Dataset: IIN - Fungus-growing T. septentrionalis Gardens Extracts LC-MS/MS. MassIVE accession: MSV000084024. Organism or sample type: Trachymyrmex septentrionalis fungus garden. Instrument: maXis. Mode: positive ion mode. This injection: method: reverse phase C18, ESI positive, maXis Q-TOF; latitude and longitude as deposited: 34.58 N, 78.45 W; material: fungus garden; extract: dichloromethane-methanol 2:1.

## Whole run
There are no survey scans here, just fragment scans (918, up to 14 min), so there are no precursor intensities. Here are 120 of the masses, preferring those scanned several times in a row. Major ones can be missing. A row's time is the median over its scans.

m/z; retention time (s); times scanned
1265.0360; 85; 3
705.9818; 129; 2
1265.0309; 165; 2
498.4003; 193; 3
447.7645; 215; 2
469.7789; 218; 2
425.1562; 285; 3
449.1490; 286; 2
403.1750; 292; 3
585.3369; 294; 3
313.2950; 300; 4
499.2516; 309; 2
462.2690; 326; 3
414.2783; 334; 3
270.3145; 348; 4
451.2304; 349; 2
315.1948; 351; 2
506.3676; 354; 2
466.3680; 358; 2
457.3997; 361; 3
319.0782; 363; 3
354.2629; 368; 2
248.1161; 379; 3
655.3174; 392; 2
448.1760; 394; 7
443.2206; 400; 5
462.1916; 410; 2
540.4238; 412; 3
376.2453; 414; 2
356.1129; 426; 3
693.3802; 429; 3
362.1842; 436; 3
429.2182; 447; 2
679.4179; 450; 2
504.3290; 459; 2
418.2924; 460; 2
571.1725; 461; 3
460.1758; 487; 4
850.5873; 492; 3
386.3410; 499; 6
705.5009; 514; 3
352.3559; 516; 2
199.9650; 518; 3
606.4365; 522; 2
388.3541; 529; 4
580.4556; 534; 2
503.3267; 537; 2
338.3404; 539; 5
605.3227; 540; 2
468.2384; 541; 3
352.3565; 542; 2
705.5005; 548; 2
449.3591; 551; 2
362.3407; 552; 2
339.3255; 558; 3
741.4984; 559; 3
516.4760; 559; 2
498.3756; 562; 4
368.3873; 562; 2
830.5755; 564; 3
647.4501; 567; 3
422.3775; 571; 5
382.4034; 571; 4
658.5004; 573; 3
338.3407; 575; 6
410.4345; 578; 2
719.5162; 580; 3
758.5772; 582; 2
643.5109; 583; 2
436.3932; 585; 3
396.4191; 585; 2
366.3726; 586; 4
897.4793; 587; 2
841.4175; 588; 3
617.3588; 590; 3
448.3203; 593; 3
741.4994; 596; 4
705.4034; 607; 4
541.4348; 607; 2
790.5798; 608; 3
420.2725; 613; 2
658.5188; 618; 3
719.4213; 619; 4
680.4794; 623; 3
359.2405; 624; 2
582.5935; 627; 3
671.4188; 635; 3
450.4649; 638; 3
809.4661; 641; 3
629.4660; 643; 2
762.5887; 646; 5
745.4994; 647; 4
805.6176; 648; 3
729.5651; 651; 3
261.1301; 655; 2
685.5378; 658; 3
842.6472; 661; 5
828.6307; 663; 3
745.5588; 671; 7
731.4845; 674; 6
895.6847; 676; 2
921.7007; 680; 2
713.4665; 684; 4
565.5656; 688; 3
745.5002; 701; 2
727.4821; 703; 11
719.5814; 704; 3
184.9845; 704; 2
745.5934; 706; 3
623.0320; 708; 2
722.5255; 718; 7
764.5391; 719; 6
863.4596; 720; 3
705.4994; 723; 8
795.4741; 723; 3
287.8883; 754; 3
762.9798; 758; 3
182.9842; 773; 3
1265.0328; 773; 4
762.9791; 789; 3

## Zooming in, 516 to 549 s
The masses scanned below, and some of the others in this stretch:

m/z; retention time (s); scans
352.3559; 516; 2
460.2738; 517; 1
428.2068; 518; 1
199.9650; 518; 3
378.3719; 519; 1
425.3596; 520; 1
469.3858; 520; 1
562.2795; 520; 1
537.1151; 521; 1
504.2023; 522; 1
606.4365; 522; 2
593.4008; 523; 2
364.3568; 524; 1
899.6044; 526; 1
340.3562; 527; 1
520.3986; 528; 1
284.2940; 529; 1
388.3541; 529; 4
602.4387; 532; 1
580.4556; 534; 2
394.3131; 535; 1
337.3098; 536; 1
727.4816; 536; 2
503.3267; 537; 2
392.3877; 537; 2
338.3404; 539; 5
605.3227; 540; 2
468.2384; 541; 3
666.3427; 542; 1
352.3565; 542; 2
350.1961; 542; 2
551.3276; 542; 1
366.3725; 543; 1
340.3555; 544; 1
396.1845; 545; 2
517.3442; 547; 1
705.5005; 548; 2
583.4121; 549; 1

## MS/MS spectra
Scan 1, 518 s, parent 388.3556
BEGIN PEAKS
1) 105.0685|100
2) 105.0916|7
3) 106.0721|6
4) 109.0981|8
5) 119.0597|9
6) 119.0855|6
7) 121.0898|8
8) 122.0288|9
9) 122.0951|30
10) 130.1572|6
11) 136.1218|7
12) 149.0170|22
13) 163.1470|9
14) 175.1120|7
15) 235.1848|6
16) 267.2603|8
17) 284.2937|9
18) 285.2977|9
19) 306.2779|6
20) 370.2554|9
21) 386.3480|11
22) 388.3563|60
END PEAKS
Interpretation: Ion C26H46NO+, likely [M+H]+ of C26H45NO; structure open. Likely class: Fatty Acyls.
Fragment ions: 105.0685 = C8H9+; 119.0855 = C9H11+; 122.0951 = C8H12N+; 163.1470 = C12H19+; 175.1120 = C12H15O+; 284.2937 = C18H38NO+; 306.2779 = C20H36NO+ (C6H10 lost); 388.3563 = C26H46NO+ precursor
Structure candidates for C26H45NO [M+H]+, most likely first: N-(2-phenylethyl)octadecanamide, CCCCCCCCCCCCCCCCCC(=O)NCCc1ccccc1 (in silico) 15%; N-(1-phenylethyl)octadecanamide, CCCCCCCCCCCCCCCCCC(=O)NC(C)c1ccccc1 9%; other 76%

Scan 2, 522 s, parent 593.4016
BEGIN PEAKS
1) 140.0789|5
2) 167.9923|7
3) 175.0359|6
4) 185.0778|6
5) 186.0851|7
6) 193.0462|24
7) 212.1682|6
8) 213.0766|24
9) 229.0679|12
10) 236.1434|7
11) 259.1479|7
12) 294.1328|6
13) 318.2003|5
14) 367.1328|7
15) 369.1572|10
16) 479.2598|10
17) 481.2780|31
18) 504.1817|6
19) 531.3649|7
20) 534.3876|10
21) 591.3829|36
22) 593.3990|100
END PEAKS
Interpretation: Ion C32H58NaO8+, likely [M+Na]+ of C32H58O8; structure open. A better scan would help confirm this.
Fragment ions: 175.0359 = C8H8NaO3+; 185.0778 = C7H14NaO4+; 193.0462 = C8H10NaO4+; 213.0766 = C10H13O5+; 229.0679 = C8H14NaO6+; 259.1479 = C20H19+; 479.2598 = C24H40NaO8+; 481.2780 = C24H42NaO8+; 593.3990 = C32H58NaO8+ precursor
Structure candidates for C32H58O8 [M+Na]+, most likely first: tris(2-ethylhexyl) 2-acetyloxypropane-1,2,3-tricarboxylate, CCCCC(CC)COC(=O)CC(CC(=O)OCC(CC)CCCC)(OC(C)=O)C(=O)OCC(CC)CCCC 24%; other 76%

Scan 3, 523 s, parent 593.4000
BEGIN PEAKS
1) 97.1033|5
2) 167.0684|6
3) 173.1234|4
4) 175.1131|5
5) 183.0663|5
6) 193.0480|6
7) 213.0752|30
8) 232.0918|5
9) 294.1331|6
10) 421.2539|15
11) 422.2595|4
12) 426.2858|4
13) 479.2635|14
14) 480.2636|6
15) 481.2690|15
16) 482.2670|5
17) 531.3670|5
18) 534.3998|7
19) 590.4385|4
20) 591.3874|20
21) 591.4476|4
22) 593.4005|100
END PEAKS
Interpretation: Ion formula C32H58NaO8+; adduct and structure open. A better scan would help confirm this.

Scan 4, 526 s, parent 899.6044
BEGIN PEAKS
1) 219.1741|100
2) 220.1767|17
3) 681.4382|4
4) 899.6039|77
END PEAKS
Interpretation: Tentative composition C56H83O9+.
Fragment ions: 219.1741 = C15H23O+; 899.6039 = C56H83O9+ precursor
Structure candidates for C56H84O10 [M+H-H2O]+, most likely first: CC(C)(C)c1cc(CCC(=O)OCC(CO)(COC(=O)CCc2cc(C(C)(C)C)c(O)c(C(C)(C)C)c2)COC(=O)CCc2cc(C(C)(C)C)c(O)c(C(C)(C)C)c2)cc(C(C)(C)C)c1O 32%; other 68%

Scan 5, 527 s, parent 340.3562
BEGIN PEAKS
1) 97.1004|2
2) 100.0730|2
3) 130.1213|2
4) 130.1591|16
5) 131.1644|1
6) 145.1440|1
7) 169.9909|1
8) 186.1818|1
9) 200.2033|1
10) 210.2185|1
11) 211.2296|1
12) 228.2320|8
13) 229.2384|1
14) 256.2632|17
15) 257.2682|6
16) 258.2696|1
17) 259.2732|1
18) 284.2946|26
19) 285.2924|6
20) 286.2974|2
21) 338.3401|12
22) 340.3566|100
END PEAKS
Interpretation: Ion C22H46NO+, likely [M+H]+ of C22H45NO; structure open.
Fragment ions: 97.1004 = C7H13+; 130.1213 = C7H16NO+; 130.1591 = C8H20N+; 228.2320 = C14H30NO+; 256.2632 = C16H34NO+ (C6H12 lost); 284.2946 = C18H38NO+ (C4H8 lost); 340.3566 = C22H46NO+ precursor

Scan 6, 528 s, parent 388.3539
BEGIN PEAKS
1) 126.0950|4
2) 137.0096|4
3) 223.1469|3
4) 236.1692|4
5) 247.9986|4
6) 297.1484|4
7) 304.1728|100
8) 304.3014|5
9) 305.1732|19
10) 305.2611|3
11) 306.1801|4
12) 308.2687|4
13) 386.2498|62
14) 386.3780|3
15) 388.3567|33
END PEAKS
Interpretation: Tentative composition C26H46NO+. A better scan would help confirm this. Some main peaks are unassigned, so the spectrum may be mixed.

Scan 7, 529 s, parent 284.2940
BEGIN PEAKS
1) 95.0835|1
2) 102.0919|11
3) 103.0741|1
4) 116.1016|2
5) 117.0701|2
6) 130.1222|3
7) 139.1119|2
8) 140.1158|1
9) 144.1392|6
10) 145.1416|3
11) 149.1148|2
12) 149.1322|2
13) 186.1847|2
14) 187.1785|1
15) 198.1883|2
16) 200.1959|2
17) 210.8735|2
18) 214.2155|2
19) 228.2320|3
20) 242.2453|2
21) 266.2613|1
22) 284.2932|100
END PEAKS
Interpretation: Ion C18H38NO+, likely [M+H]+ of C18H37NO; structure open.
Fragment ions: 102.0919 = C5H12NO+; 130.1222 = C7H16NO+; 139.1119 = C9H15O+; 144.1392 = C8H18NO+; 149.1322 = C11H17+; 186.1847 = C11H24NO+ (C7H14 lost); 214.2155 = C13H28NO+ (C5H10 lost); 228.2320 = C14H30NO+ (C4H8 lost); 284.2932 = C18H38NO+ precursor
Structure candidates for C18H37NO [M+H]+, most likely first: Dodecanamide, N-hexyl-, CCCCCCCCCCCC(=O)NCCCCCC 17%; N-butyltetradecanamide, CCCCCCCCCCCCCC(=O)NCCCC 6%; N-tridecylpentanamide, CCCCCCCCCCCCCNC(=O)CCCC 6%; N-decyloctanamide, CCCCCCCCCCNC(=O)CCCCCCC 4%; other 67%

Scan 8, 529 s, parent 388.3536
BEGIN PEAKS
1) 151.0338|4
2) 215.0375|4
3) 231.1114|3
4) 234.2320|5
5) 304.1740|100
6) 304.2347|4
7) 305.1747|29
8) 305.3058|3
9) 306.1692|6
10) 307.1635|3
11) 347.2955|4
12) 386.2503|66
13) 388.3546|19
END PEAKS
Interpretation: Tentative composition C26H46NO+. A better scan would help confirm this. Some main peaks are unassigned, so the spectrum may be mixed.

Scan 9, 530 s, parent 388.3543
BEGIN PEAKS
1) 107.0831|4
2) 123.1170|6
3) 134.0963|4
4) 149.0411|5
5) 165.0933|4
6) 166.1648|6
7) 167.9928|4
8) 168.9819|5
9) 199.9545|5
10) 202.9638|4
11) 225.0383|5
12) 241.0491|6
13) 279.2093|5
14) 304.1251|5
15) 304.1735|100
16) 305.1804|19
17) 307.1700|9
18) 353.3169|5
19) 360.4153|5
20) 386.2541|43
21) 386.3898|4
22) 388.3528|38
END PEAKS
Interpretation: Ion formula C24H47NNaO+; adduct and structure open. Another ion of the same compound would help confirm this. Some main peaks are unassigned, so the spectrum may be mixed.

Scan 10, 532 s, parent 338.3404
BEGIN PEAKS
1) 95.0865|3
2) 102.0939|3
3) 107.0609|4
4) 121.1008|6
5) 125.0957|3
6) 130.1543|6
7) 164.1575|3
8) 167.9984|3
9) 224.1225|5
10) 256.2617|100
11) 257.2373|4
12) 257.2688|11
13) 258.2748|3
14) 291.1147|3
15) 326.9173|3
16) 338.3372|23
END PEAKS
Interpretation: Tentatively N-cyclohexylhexadecanamide, CCCCCCCCCCCCCCCC(=O)NC1CCCCC1 or a related isomer (C22H43NO, [M+H]+). A better scan would help confirm this.
Fragment ions: 121.1008 = C9H13+; 256.2617 = C16H34NO+ (C6H10 lost)

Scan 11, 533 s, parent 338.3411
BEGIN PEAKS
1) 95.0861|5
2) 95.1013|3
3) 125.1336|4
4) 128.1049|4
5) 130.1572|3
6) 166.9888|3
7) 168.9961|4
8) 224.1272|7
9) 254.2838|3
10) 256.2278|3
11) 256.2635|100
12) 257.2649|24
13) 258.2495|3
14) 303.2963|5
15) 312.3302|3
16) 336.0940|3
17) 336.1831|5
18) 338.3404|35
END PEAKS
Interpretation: Ion C22H44NO+, likely [M+H]+ of C22H43NO; structure open. A better scan would help confirm this.
Fragment ions: 95.0861 = C7H11+; 256.2635 = C16H34NO+ (C6H10 lost); 338.3404 = C22H44NO+ precursor
Structure candidates for C22H43NO [M+H]+, most likely first: N-cyclohexylhexadecanamide, CCCCCCCCCCCCCCCC(=O)NC1CCCCC1 27%; other 73%

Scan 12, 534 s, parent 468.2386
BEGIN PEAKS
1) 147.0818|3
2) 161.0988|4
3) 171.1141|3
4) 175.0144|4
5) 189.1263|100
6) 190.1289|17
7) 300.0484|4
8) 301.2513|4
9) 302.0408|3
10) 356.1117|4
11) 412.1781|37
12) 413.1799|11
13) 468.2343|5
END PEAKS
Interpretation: Tentative composition C27H34NO6+. A better scan would help confirm this.
Fragment ions: 189.1263 = C13H17O+; 356.1117 = C19H18NO6+; 412.1781 = C23H26NO6+ (C4H8 lost); 468.2343 = C27H34NO6+ precursor

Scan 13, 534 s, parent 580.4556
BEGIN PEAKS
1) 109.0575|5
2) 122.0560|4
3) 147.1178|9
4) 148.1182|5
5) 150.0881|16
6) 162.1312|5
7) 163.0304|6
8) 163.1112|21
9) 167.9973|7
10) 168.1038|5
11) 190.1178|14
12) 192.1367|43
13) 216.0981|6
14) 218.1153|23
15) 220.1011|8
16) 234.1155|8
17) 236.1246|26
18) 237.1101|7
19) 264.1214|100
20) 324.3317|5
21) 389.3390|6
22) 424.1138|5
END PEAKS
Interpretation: Tentative composition C34H62NO6+.
Fragment ions: 147.1178 = C11H15+; 163.1112 = C11H15O+; 192.1367 = C12H18NO+; 237.1101 = C13H17O4+; 264.1214 = C14H18NO4+; 389.3390 = C26H45O2+

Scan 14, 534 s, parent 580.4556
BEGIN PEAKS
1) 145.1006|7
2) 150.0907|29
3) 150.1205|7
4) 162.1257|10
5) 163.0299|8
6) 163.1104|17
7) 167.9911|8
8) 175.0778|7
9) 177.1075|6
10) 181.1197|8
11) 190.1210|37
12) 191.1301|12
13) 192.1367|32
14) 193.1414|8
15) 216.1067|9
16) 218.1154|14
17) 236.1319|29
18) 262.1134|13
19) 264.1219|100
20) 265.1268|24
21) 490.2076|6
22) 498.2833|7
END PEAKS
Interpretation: Tentative composition C34H62NO6+. Another ion of the same compound would help confirm this.
Fragment ions: 145.1006 = C11H13+; 150.0907 = C9H12NO+; 163.1104 = C11H15O+; 190.1210 = C12H16NO+; 192.1367 = C12H18NO+; 264.1219 = C14H18NO4+

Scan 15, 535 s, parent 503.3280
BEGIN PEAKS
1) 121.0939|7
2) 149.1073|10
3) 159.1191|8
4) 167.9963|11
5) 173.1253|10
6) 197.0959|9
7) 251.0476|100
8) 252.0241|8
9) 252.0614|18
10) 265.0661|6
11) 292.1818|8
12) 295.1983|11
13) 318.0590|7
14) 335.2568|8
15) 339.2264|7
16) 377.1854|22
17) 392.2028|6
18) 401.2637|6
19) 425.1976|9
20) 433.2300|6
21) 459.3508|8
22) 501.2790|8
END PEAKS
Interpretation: Tentative composition C30H48O4P+.
Fragment ions: 197.0959 = C14H13O+; 377.1854 = C21H30O4P+
Structure candidates for C30H47O4P [M+H]+, most likely first: bis(4-nonylphenyl) hydrogen phosphate, CCCCCCCCCc1ccc(OP(=O)(O)Oc2ccc(CCCCCCCCC)cc2)cc1 38%; dinonyl (2-phenylphenyl) phosphate, CCCCCCCCCOP(=O)(OCCCCCCCCC)Oc1ccccc1-c1ccccc1 4%; other 58%

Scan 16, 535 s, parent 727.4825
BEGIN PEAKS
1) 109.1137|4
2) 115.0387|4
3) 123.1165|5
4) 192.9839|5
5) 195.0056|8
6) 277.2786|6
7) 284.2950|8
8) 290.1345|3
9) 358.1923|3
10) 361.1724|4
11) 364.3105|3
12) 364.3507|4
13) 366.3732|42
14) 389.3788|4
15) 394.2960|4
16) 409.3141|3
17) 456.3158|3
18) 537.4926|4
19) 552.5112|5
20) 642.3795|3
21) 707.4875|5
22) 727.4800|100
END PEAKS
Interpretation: Small ions: 123.1165 C9H15+, 115.0387 C5H7O3+. Formula: undetermined. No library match.

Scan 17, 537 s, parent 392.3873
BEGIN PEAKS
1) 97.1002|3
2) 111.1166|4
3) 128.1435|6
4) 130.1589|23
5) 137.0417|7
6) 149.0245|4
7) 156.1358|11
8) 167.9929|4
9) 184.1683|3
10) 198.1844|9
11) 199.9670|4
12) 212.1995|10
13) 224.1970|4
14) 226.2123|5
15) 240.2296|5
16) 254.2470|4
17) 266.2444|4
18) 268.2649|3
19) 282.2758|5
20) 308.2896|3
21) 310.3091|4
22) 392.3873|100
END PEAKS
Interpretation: Tentatively N-octyloctadeca-9,12-dienamide, CCCCCC=CCC=CCCCCCCCC(=O)NCCCCCCCC or a related isomer (C26H49NO, [M+H]+). A better scan would help confirm this.
Fragment ions: 97.1002 = C7H13+; 111.1166 = C8H15+; 128.1435 = C8H18N+; 130.1589 = C8H20N+; 184.1683 = C11H22NO+; 198.1844 = C12H24NO+; 212.1995 = C13H26NO+; 254.2470 = C16H32NO+; 268.2649 = C17H34NO+; 310.3091 = C20H40NO+ (C6H10 lost); 392.3873 = C26H50NO+ precursor

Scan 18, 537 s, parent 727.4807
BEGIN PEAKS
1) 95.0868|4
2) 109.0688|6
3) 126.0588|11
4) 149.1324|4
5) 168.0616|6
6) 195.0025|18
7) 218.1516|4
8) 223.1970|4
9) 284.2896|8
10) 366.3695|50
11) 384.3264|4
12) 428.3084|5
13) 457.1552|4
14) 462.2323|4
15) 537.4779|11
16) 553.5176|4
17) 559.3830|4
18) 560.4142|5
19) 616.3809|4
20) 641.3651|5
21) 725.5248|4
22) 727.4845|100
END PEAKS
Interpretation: Small ions: 149.1324 C11H17+, 95.0868 C7H11+. Formula: undetermined. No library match.

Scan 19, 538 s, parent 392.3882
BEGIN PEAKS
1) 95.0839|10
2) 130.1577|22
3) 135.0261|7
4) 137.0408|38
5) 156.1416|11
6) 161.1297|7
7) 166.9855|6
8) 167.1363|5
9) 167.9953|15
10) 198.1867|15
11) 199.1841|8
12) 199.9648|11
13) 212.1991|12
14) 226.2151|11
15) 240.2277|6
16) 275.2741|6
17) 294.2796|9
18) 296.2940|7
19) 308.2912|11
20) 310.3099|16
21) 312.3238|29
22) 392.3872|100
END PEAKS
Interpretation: Tentative composition C26H50NO+.

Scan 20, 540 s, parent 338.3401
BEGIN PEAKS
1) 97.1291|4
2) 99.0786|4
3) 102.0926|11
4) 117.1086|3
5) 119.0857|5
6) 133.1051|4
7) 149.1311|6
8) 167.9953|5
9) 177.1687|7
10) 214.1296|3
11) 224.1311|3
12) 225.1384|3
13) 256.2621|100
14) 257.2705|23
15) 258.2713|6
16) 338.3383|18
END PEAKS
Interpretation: Tentatively N-cyclohexylhexadecanamide, CCCCCCCCCCCCCCCC(=O)NC1CCCCC1 or a related isomer (C22H43NO, [M+H]+).
Fragment ions: 102.0926 = C5H12NO+; 119.0857 = C9H11+; 149.1311 = C11H17+; 256.2621 = C16H34NO+ (C6H10 lost); 338.3383 = C22H44NO+ precursor
Structure candidates for C22H43NO [M+H]+, most likely first: N-cyclohexylhexadecanamide, CCCCCCCCCCCCCCCC(=O)NC1CCCCC1 39%; other 61%

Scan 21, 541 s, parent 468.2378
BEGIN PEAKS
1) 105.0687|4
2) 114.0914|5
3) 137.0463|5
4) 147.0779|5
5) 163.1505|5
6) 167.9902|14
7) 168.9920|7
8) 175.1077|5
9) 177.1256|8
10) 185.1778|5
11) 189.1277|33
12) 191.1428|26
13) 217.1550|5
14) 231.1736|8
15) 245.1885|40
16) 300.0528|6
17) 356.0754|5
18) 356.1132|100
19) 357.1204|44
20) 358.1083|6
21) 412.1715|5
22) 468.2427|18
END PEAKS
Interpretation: Tentative composition C27H34NO6+. A better scan would help confirm this.
Fragment ions: 105.0687 = C8H9+; 114.0914 = C6H12NO+; 189.1277 = C13H17O+; 191.1428 = C13H19O+; 231.1736 = C16H23O+; 245.1885 = C17H25O+; 356.1132 = C19H18NO6+; 468.2427 = C27H34NO6+ precursor

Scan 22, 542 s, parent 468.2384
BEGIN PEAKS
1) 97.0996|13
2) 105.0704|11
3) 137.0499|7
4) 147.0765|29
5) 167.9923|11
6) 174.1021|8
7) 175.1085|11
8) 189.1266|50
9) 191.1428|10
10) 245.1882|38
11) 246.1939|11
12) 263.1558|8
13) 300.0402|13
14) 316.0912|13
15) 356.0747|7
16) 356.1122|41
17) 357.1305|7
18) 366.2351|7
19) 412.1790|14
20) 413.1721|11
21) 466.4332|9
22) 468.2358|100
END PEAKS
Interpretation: Tentative composition C27H34NO6+. A better scan would help confirm this.

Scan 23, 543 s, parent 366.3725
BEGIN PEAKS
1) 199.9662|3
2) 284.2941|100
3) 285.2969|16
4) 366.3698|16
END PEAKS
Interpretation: Tentatively N-cyclohexyloctadecanamide, CCCCCCCCCCCCCCCCCC(=O)NC1CCCCC1 or a related isomer (C24H47NO, [M+H]+).
Fragment ions: 284.2941 = C18H38NO+ (C6H10 lost); 366.3698 = C24H48NO+ precursor
Structure candidates for C24H47NO [M+H]+, most likely first: N-cyclohexyloctadecanamide, CCCCCCCCCCCCCCCCCC(=O)NC1CCCCC1 39%; other 61%

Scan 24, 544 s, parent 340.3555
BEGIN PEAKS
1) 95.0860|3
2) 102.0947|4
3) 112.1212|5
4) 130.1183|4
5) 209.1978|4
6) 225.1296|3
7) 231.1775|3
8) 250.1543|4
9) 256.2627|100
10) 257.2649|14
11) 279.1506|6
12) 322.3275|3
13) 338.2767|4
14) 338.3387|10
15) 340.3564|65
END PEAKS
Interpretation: Ion C22H46NO+, likely [M+H]+ of C22H45NO; structure open. A better scan would help confirm this.
Fragment ions: 256.2627 = C16H34NO+ (C6H12 lost); 340.3564 = C22H46NO+ precursor
Structure candidates for C22H45NO [M+H]+, most likely first: N-hexylhexadecanamide, CCCCCCCCCCCCCCCC(=O)NCCCCCC 37%; Docosanamide, CCCCCCCCCCCCCCCCCCCCCC(N)=O 3%; other 60%

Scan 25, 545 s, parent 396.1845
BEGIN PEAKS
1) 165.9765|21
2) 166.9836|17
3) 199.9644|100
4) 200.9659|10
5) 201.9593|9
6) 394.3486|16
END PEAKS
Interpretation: Tentative composition C21H34NS3+. A better scan would help confirm this. Some main peaks are unassigned, so the spectrum may be mixed.

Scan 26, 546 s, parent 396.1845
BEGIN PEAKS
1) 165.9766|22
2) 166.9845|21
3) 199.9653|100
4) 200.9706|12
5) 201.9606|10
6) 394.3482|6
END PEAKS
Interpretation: Tentative composition C21H34NS3+. A better scan would help confirm this. Some main peaks are unassigned, so the spectrum may be mixed.

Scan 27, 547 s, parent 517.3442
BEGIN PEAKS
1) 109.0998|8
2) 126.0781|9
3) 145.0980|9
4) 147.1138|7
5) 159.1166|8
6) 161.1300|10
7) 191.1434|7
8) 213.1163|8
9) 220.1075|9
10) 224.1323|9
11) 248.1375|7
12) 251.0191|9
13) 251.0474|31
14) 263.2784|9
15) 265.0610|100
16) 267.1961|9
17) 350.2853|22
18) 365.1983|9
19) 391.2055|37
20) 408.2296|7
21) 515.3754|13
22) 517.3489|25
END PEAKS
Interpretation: Ion C31H50O4P+, likely [M+H]+ of C31H49O4P; structure open. A better scan would help confirm this.
Fragment ions: 109.0998 = C8H13+; 159.1166 = C12H15+; 191.1434 = C13H19O+; 265.0610 = C13H14O4P+; 391.2055 = C22H32O4P+; 517.3489 = C31H50O4P+ precursor
Structure candidates for C31H49O4P [M+H]+, most likely first: CC(C)OP(=O)(Oc1ccc(C(C)(C)C)cc1C(C)(C)C)Oc1ccc(C(C)(C)C)cc1C(C)(C)C (in silico) 10%; CCCOP(=O)(Oc1ccc(C(C)(C)C)cc1C(C)(C)C)Oc1ccc(C(C)(C)C)cc1C(C)(C)C (in silico) 5%; other 85%

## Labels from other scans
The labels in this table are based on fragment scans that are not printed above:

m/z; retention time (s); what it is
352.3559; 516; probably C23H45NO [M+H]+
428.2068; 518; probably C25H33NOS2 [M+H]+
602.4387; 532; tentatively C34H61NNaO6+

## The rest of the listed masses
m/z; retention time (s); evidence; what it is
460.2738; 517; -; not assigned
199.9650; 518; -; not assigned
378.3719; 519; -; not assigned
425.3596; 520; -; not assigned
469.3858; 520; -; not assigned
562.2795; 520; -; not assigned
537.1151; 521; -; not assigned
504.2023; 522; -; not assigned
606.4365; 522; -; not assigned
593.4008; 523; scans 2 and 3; probably C32H58O8 [M+Na]+
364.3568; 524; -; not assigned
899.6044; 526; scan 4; tentatively C56H83O9+
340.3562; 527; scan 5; probably C22H45NO [M+H]+
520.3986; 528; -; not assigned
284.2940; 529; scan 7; probably C18H37NO [M+H]+
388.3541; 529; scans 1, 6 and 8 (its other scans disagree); probably C26H45NO [M+H]+
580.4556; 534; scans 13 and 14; tentatively C34H62NO6+
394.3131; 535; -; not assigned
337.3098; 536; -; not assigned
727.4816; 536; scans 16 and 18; not assigned
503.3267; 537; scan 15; tentatively C30H48O4P+
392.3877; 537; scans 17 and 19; tentatively N-octyloctadeca-9,12-dienamide or an isomer, C26H49NO [M+H]+
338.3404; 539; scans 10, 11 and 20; tentatively N-cyclohexylhexadecanamide or an isomer, C22H43NO [M+H]+, usually a lab contaminant
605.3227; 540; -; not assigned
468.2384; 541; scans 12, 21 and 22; tentatively C27H34NO6+
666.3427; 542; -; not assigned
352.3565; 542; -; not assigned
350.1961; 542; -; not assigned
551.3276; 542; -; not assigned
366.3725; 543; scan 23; tentatively N-cyclohexyloctadecanamide or an isomer, C24H47NO [M+H]+, usually a lab contaminant
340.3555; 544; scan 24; probably C22H45NO [M+H]+
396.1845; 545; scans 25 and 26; tentatively C21H34NS3+ (the spectrum may be mixed)
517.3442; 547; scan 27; probably C31H49O4P [M+H]+
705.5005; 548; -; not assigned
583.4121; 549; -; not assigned